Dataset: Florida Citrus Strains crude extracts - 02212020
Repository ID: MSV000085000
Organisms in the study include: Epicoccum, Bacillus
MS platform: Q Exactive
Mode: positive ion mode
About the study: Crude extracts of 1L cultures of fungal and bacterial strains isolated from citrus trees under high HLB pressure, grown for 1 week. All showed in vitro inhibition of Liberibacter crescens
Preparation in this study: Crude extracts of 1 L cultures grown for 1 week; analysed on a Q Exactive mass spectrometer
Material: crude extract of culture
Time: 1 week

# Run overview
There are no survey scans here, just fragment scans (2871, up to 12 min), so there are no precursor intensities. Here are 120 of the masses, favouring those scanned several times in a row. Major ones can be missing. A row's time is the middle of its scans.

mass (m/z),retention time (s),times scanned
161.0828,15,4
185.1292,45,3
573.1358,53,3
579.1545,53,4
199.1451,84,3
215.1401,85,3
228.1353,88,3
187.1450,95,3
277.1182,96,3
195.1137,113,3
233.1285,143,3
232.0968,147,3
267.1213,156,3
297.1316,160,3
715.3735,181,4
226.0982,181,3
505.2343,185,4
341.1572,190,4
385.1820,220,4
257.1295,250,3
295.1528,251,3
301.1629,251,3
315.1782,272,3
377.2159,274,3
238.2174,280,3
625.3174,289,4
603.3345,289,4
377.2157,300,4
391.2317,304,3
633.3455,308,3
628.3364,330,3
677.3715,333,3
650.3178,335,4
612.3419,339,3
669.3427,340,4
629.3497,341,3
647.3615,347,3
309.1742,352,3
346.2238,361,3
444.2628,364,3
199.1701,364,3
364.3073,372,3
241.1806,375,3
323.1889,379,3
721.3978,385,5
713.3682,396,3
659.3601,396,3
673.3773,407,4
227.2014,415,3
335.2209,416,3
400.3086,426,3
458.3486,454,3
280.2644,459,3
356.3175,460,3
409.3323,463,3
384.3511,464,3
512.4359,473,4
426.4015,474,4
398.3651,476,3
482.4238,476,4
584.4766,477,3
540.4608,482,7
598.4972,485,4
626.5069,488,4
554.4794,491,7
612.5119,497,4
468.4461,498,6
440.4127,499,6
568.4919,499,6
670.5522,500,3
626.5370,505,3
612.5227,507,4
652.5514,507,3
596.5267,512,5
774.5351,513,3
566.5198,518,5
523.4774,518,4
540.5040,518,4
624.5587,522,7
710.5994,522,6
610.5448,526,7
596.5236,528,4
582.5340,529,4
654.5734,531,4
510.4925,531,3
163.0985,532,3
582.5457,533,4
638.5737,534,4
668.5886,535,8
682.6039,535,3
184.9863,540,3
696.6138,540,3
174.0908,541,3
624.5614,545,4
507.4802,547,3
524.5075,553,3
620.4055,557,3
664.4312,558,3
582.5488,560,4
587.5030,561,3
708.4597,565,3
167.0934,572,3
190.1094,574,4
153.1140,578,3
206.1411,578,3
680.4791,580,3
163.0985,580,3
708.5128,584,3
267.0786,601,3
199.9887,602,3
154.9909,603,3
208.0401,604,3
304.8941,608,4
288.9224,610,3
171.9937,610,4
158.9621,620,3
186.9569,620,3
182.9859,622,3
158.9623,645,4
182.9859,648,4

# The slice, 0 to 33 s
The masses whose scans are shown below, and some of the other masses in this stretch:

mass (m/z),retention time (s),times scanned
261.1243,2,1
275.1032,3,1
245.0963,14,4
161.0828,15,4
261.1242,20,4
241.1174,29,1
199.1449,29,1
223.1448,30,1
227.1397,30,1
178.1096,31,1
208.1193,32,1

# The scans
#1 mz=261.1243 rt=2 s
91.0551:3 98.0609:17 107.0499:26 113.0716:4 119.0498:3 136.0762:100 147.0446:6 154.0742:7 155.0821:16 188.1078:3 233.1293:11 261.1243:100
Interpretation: [M+H]+, C14H16N2O3, O=C1NC(Cc2ccc(O)cc2)C(=O)N2CCCC12, cyclo(tyrosyl-prolyl) [level 2]. Class: Organic acids and derivatives / Carboxylic acids and derivatives.
Peak formulas, by exact mass:
98.0609: C5H8NO+
107.0499: C7H7O+ hydroxybenzyl
113.0716: C5H9N2O+
119.0498: C8H7O+
136.0762: C8H10NO+ tyrosine immonium
147.0446: C9H7O2+
155.0821: C7H11N2O2+ from *C1NC(=O)C2CCCN2C1=O
188.1078: C12H14NO+ loss of C2H3NO2
233.1293: C13H17N2O2+ loss of CO
261.1243: precursor

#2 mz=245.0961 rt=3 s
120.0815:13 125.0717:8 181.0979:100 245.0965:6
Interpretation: C10H17N2O3S+; most likely C10H16N2O3S as [M+H]+. No structure assigned. Confidence 0.97. Likely class: Carboxylic acids and derivatives.
Ranked candidates for C10H16N2O3S [M+H]+:
36% Cyclo(L-Pro-OMet), C[S+]([O-])CCC1NC(=O)C2CCCN2C1=O
64% something else
Peak formulas, by exact mass:
120.0815: C8H10N+
125.0717: C6H9N2O+
181.0979: C9H13N2O2+ loss of CH4OS
245.0965: precursor

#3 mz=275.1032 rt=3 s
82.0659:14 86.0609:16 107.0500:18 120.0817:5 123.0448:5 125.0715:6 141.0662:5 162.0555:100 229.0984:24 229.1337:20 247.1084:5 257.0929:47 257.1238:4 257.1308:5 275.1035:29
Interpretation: C14H15N2O4+; most likely C14H14N2O4 as [M+H]+. No structure assigned. Confidence 0.92.
Ranked candidates for C14H14N2O4 [M+H]+:
13% 4-[(4-oxo-1H-quinoline-2-carbonyl)amino]butanoic acid, O=C(O)CCCNC(=O)c1cc(=O)c2ccccc2[nH]1
4% O=C1NC(=Cc2ccc(O)cc2)C(=O)N2CC(O)CC12 (in silico)
83% something else
Peak formulas, by exact mass:
82.0659: C5H8N+
86.0609: C4H8NO+
107.0500: C7H7O+
120.0817: C8H10N+
123.0448: C7H7O2+
125.0715: C6H9N2O+
141.0662: C6H9N2O2+
162.0555: C9H8NO2+
229.0984: C13H13N2O2+ loss of CH2O2
247.1084: C13H15N2O3+ loss of CO
257.0929: C14H13N2O3+ loss of H2O
275.1035: precursor

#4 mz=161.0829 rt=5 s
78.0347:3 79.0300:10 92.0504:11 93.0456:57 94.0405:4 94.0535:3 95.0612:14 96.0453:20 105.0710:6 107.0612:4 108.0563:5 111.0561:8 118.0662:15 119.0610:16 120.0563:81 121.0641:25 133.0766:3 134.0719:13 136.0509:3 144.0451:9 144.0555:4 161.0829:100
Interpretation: The ion is C8H9N4+. Confidence 1.00.
Peak formulas, by exact mass:
79.0300: C4H3N2+ loss of C4H6N2
92.0504: C6H6N+ loss of C2H3N3
93.0456: C5H5N2+ loss of C3H4N2
94.0405: C4H4N3+ loss of C4H5N
95.0612: C5H7N2+ loss of C3H2N2
107.0612: C6H7N2+ loss of C2H2N2
108.0563: C5H6N3+ loss of C3H3N
119.0610: C7H7N2+ loss of CH2N2
120.0563: C6H6N3+ loss of C2H3N
121.0641: C6H7N3+•
134.0719: C7H8N3+ loss of HCN
144.0555: C8H6N3+ loss of NH3
161.0829: precursor

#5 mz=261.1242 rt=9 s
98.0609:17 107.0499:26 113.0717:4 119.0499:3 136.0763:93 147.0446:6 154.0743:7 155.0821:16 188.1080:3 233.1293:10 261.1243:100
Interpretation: C14H16N2O3, seen as [M+H]+. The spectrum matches cyclo(tyrosyl-prolyl), C1(=O)C(Cc2ccc(O)cc2)NC(=O)C2CCCN12 (MSI level 2). Compound class: Organic acids and derivatives / Carboxylic acids and derivatives.
Peak formulas, by exact mass:
98.0609: C5H8NO+
107.0499: C7H7O+ hydroxybenzyl
113.0717: C5H9N2O+
119.0499: C8H7O+
136.0763: C8H10NO+ tyrosine immonium
147.0446: C9H7O2+
155.0821: C7H11N2O2+ from *C1NC(=O)C2CCCN2C1=O
188.1080: C12H14NO+ loss of C2H3NO2
233.1293: C13H17N2O2+ loss of CO
261.1243: precursor

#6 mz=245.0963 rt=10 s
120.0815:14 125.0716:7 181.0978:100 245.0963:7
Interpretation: C10H17N2O3S+; most likely C10H16N2O3S as [M+H]+. No structure assigned. Confidence 0.97. Likely class: Carboxylic acids and derivatives.
Ranked candidates for C10H16N2O3S [M+H]+:
36% Cyclo(L-Pro-OMet), C[S+]([O-])CCC1NC(=O)C2CCCN2C1=O
64% something else
Peak formulas, by exact mass:
120.0815: C8H10N+
125.0716: C6H9N2O+
181.0978: C9H13N2O2+ loss of CH4OS
245.0963: precursor

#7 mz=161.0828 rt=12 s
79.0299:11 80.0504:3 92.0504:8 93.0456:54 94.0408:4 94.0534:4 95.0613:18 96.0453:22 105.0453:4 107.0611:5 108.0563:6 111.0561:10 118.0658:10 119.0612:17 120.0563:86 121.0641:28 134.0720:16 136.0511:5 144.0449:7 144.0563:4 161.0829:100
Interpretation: The ion is C8H9N4+. Confidence 1.00.
Peak formulas, by exact mass:
79.0299: C4H3N2+ loss of C4H6N2
80.0504: C5H6N+ loss of C3H3N3
92.0504: C6H6N+ loss of C2H3N3
93.0456: C5H5N2+ loss of C3H4N2
94.0408: C4H4N3+ loss of C4H5N
95.0613: C5H7N2+ loss of C3H2N2
105.0453: C6H5N2+ loss of C2H4N2
107.0611: C6H7N2+ loss of C2H2N2
108.0563: C5H6N3+ loss of C3H3N
119.0612: C7H7N2+ loss of CH2N2
120.0563: C6H6N3+ loss of C2H3N
121.0641: C6H7N3+•
134.0720: C7H8N3+ loss of HCN
144.0563: C8H6N3+ loss of NH3
161.0829: precursor

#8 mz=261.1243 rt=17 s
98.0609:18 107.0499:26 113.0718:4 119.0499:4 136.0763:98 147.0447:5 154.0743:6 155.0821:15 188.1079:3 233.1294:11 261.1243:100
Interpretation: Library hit: cyclo(tyrosyl-prolyl); C14H16N2O3; [M+H]+; O=C1NC(Cc2ccc(O)cc2)C(=O)N2CCCC12. Compound class: Carboxylic acids and derivatives.
Peak formulas, by exact mass:
98.0609: C5H8NO+
107.0499: C7H7O+ hydroxybenzyl
113.0718: C5H9N2O+
119.0499: C8H7O+
136.0763: C8H10NO+ tyrosine immonium
147.0447: C9H7O2+
155.0821: C7H11N2O2+ from *C1NC(=O)C2CCCN2C1=O
188.1079: C12H14NO+ loss of C2H3NO2
233.1294: C13H17N2O2+ loss of CO
261.1243: precursor

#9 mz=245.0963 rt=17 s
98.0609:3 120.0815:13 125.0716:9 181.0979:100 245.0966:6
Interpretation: C10H17N2O3S+; most likely C10H16N2O3S as [M+H]+. No structure assigned. Confidence 0.97. Likely class: Carboxylic acids and derivatives.
Ranked candidates for C10H16N2O3S [M+H]+:
36% Cyclo(L-Pro-OMet), C[S+]([O-])CCC1NC(=O)C2CCCN2C1=O
64% something else
Peak formulas, by exact mass:
120.0815: C8H10N+
125.0716: C6H9N2O+
181.0979: C9H13N2O2+ loss of CH4OS
245.0966: precursor

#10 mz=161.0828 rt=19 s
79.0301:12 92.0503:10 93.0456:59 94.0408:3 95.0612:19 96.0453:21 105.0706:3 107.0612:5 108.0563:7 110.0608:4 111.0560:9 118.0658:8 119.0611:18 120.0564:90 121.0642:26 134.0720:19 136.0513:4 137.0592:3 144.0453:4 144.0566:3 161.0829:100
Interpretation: The ion is C8H9N4+. Confidence 1.00.
Peak formulas, by exact mass:
79.0301: C4H3N2+ loss of C4H6N2
92.0503: C6H6N+ loss of C2H3N3
93.0456: C5H5N2+ loss of C3H4N2
95.0612: C5H7N2+ loss of C3H2N2
107.0612: C6H7N2+ loss of C2H2N2
108.0563: C5H6N3+ loss of C3H3N
119.0611: C7H7N2+ loss of CH2N2
120.0564: C6H6N3+ loss of C2H3N
121.0642: C6H7N3+•
134.0720: C7H8N3+ loss of HCN
161.0829: precursor

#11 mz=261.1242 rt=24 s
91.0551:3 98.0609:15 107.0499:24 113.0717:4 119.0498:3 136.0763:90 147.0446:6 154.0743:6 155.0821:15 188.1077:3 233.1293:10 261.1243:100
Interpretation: [M+H]+ of cyclo(tyrosyl-prolyl) (C14H16N2O3); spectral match. O=C1NC(Cc2ccc(O)cc2)C(=O)N2CCCC12. Compound class: Organic acids and derivatives / Carboxylic acids and derivatives.
Peak formulas, by exact mass:
98.0609: C5H8NO+
107.0499: C7H7O+ hydroxybenzyl
113.0717: C5H9N2O+
119.0498: C8H7O+
136.0763: C8H10NO+ tyrosine immonium
147.0446: C9H7O2+
155.0821: C7H11N2O2+ from *C1NC(=O)C2CCCN2C1=O
188.1077: C12H14NO+ loss of C2H3NO2
233.1293: C13H17N2O2+ loss of CO
261.1243: precursor

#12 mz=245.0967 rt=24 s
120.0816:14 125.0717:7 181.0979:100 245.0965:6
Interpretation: C10H17N2O3S+; most likely C10H16N2O3S as [M+H]+. No structure assigned. Confidence 0.97. Likely class: Carboxylic acids and derivatives.
Ranked candidates for C10H16N2O3S [M+H]+:
36% Cyclo(L-Pro-OMet), C[S+]([O-])CCC1NC(=O)C2CCCN2C1=O
64% something else
Peak formulas, by exact mass:
120.0816: C8H10N+
125.0717: C6H9N2O+
181.0979: C9H13N2O2+ loss of CH4OS
245.0965: precursor

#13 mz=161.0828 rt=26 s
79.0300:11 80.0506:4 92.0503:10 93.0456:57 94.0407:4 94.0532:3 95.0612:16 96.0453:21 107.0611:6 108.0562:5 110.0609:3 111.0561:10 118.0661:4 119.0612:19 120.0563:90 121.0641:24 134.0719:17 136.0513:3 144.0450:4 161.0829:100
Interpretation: The ion is C8H9N4+. Confidence 1.00.
Peak formulas, by exact mass:
79.0300: C4H3N2+ loss of C4H6N2
80.0506: C5H6N+ loss of C3H3N3
92.0503: C6H6N+ loss of C2H3N3
93.0456: C5H5N2+ loss of C3H4N2
94.0407: C4H4N3+ loss of C4H5N
95.0612: C5H7N2+ loss of C3H2N2
107.0611: C6H7N2+ loss of C2H2N2
108.0562: C5H6N3+ loss of C3H3N
119.0612: C7H7N2+ loss of CH2N2
120.0563: C6H6N3+ loss of C2H3N
121.0641: C6H7N3+•
134.0719: C7H8N3+ loss of HCN
161.0829: precursor

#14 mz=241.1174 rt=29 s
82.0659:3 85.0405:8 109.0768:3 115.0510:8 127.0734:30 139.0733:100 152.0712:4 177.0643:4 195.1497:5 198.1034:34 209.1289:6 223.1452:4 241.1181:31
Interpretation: By mass alone: 115.0510 C4H7N2O2+, 85.0405 C3H5N2O+. No formula scored well. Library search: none.

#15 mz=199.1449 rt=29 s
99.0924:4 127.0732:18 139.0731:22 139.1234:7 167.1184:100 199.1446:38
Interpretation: C10H19N2O2+; most likely C10H18N2O2 as [M+H]+. No structure assigned. Confidence 0.86.
Peak formulas, by exact mass:
139.1234: C8H15N2+ loss of C2H4O2
167.1184: C9H15N2O+ loss of CH4O
199.1446: precursor

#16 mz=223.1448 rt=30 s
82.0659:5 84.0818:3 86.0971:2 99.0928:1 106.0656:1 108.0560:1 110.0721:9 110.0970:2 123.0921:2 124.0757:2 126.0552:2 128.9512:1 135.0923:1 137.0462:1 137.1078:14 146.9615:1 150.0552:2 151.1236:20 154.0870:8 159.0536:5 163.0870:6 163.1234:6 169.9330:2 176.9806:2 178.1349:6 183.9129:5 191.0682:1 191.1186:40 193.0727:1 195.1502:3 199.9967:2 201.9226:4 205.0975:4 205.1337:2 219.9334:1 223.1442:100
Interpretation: The ion is C12H19N2O2+. Confidence 0.91.
Peak formulas, by exact mass:
82.0659: C5H8N+
84.0818: C5H10N+
86.0971: C5H12N+
110.0970: C7H12N+
123.0921: C7H11N2+
124.0757: C7H10NO+ loss of C5H9NO
126.0552: C6H8NO2+ loss of C6H11N
137.1078: C8H13N2+ loss of C4H6O2
150.0552: C8H8NO2+ loss of C4H11N
151.1236: C9H15N2+ loss of C3H4O2
154.0870: C8H12NO2+ loss of C4H7N
163.0870: C9H11N2O+ loss of C3H8O
163.1234: C10H15N2+ loss of C2H4O2
191.1186: C11H15N2O+ loss of CH4O
195.1502: C11H19N2O+ loss of CO
205.1337: C12H17N2O+ loss of H2O
223.1442: precursor

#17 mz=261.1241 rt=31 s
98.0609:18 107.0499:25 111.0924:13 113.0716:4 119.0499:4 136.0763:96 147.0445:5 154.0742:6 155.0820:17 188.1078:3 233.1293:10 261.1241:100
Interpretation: Tentative: cyclo(tyrosyl-prolyl) (C14H16N2O3, [M+H]+), O=C1NC(Cc2ccc(O)cc2)C(=O)N2CCCC12, or a close isomer. Belongs to Organic acids and derivatives / Carboxylic acids and derivatives.
Peak formulas, by exact mass:
98.0609: C5H8NO+
107.0499: C7H7O+
113.0716: C5H9N2O+
119.0499: C8H7O+
136.0763: C8H10NO+
147.0445: C9H7O2+
155.0820: C7H11N2O2+
188.1078: C12H14NO+ loss of C2H3NO2
233.1293: C13H17N2O2+ loss of CO
261.1241: precursor

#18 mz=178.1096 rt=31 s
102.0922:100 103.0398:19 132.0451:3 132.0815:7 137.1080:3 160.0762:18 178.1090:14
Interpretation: Ion formula probably C8H12N5+. This ion alone may not settle the call. Much of the strong signal is not assigned to this ion.

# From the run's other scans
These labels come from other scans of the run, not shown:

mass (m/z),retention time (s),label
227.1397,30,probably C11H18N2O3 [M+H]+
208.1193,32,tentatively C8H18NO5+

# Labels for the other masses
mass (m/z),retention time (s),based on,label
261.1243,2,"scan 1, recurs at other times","putatively cyclo(tyrosyl-prolyl), C14H16N2O3 [M+H]+ (perhaps background, or a peak's tail)"
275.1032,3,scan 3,probably C14H14N2O4 [M+H]+
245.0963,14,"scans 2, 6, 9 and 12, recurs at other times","probably C10H16N2O3S [M+H]+ (perhaps background, or a peak's tail)"
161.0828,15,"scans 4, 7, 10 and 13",C8H9N4+
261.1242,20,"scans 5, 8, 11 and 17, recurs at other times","putatively cyclo(tyrosyl-prolyl), C14H16N2O3 [M+H]+ (perhaps background, or a peak's tail)"
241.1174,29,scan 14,unknown
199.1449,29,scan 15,probably C10H18N2O2 [M+H]+
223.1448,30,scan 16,C12H19N2O2+
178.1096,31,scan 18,tentatively C8H12N5+ (the spectrum may be mixed)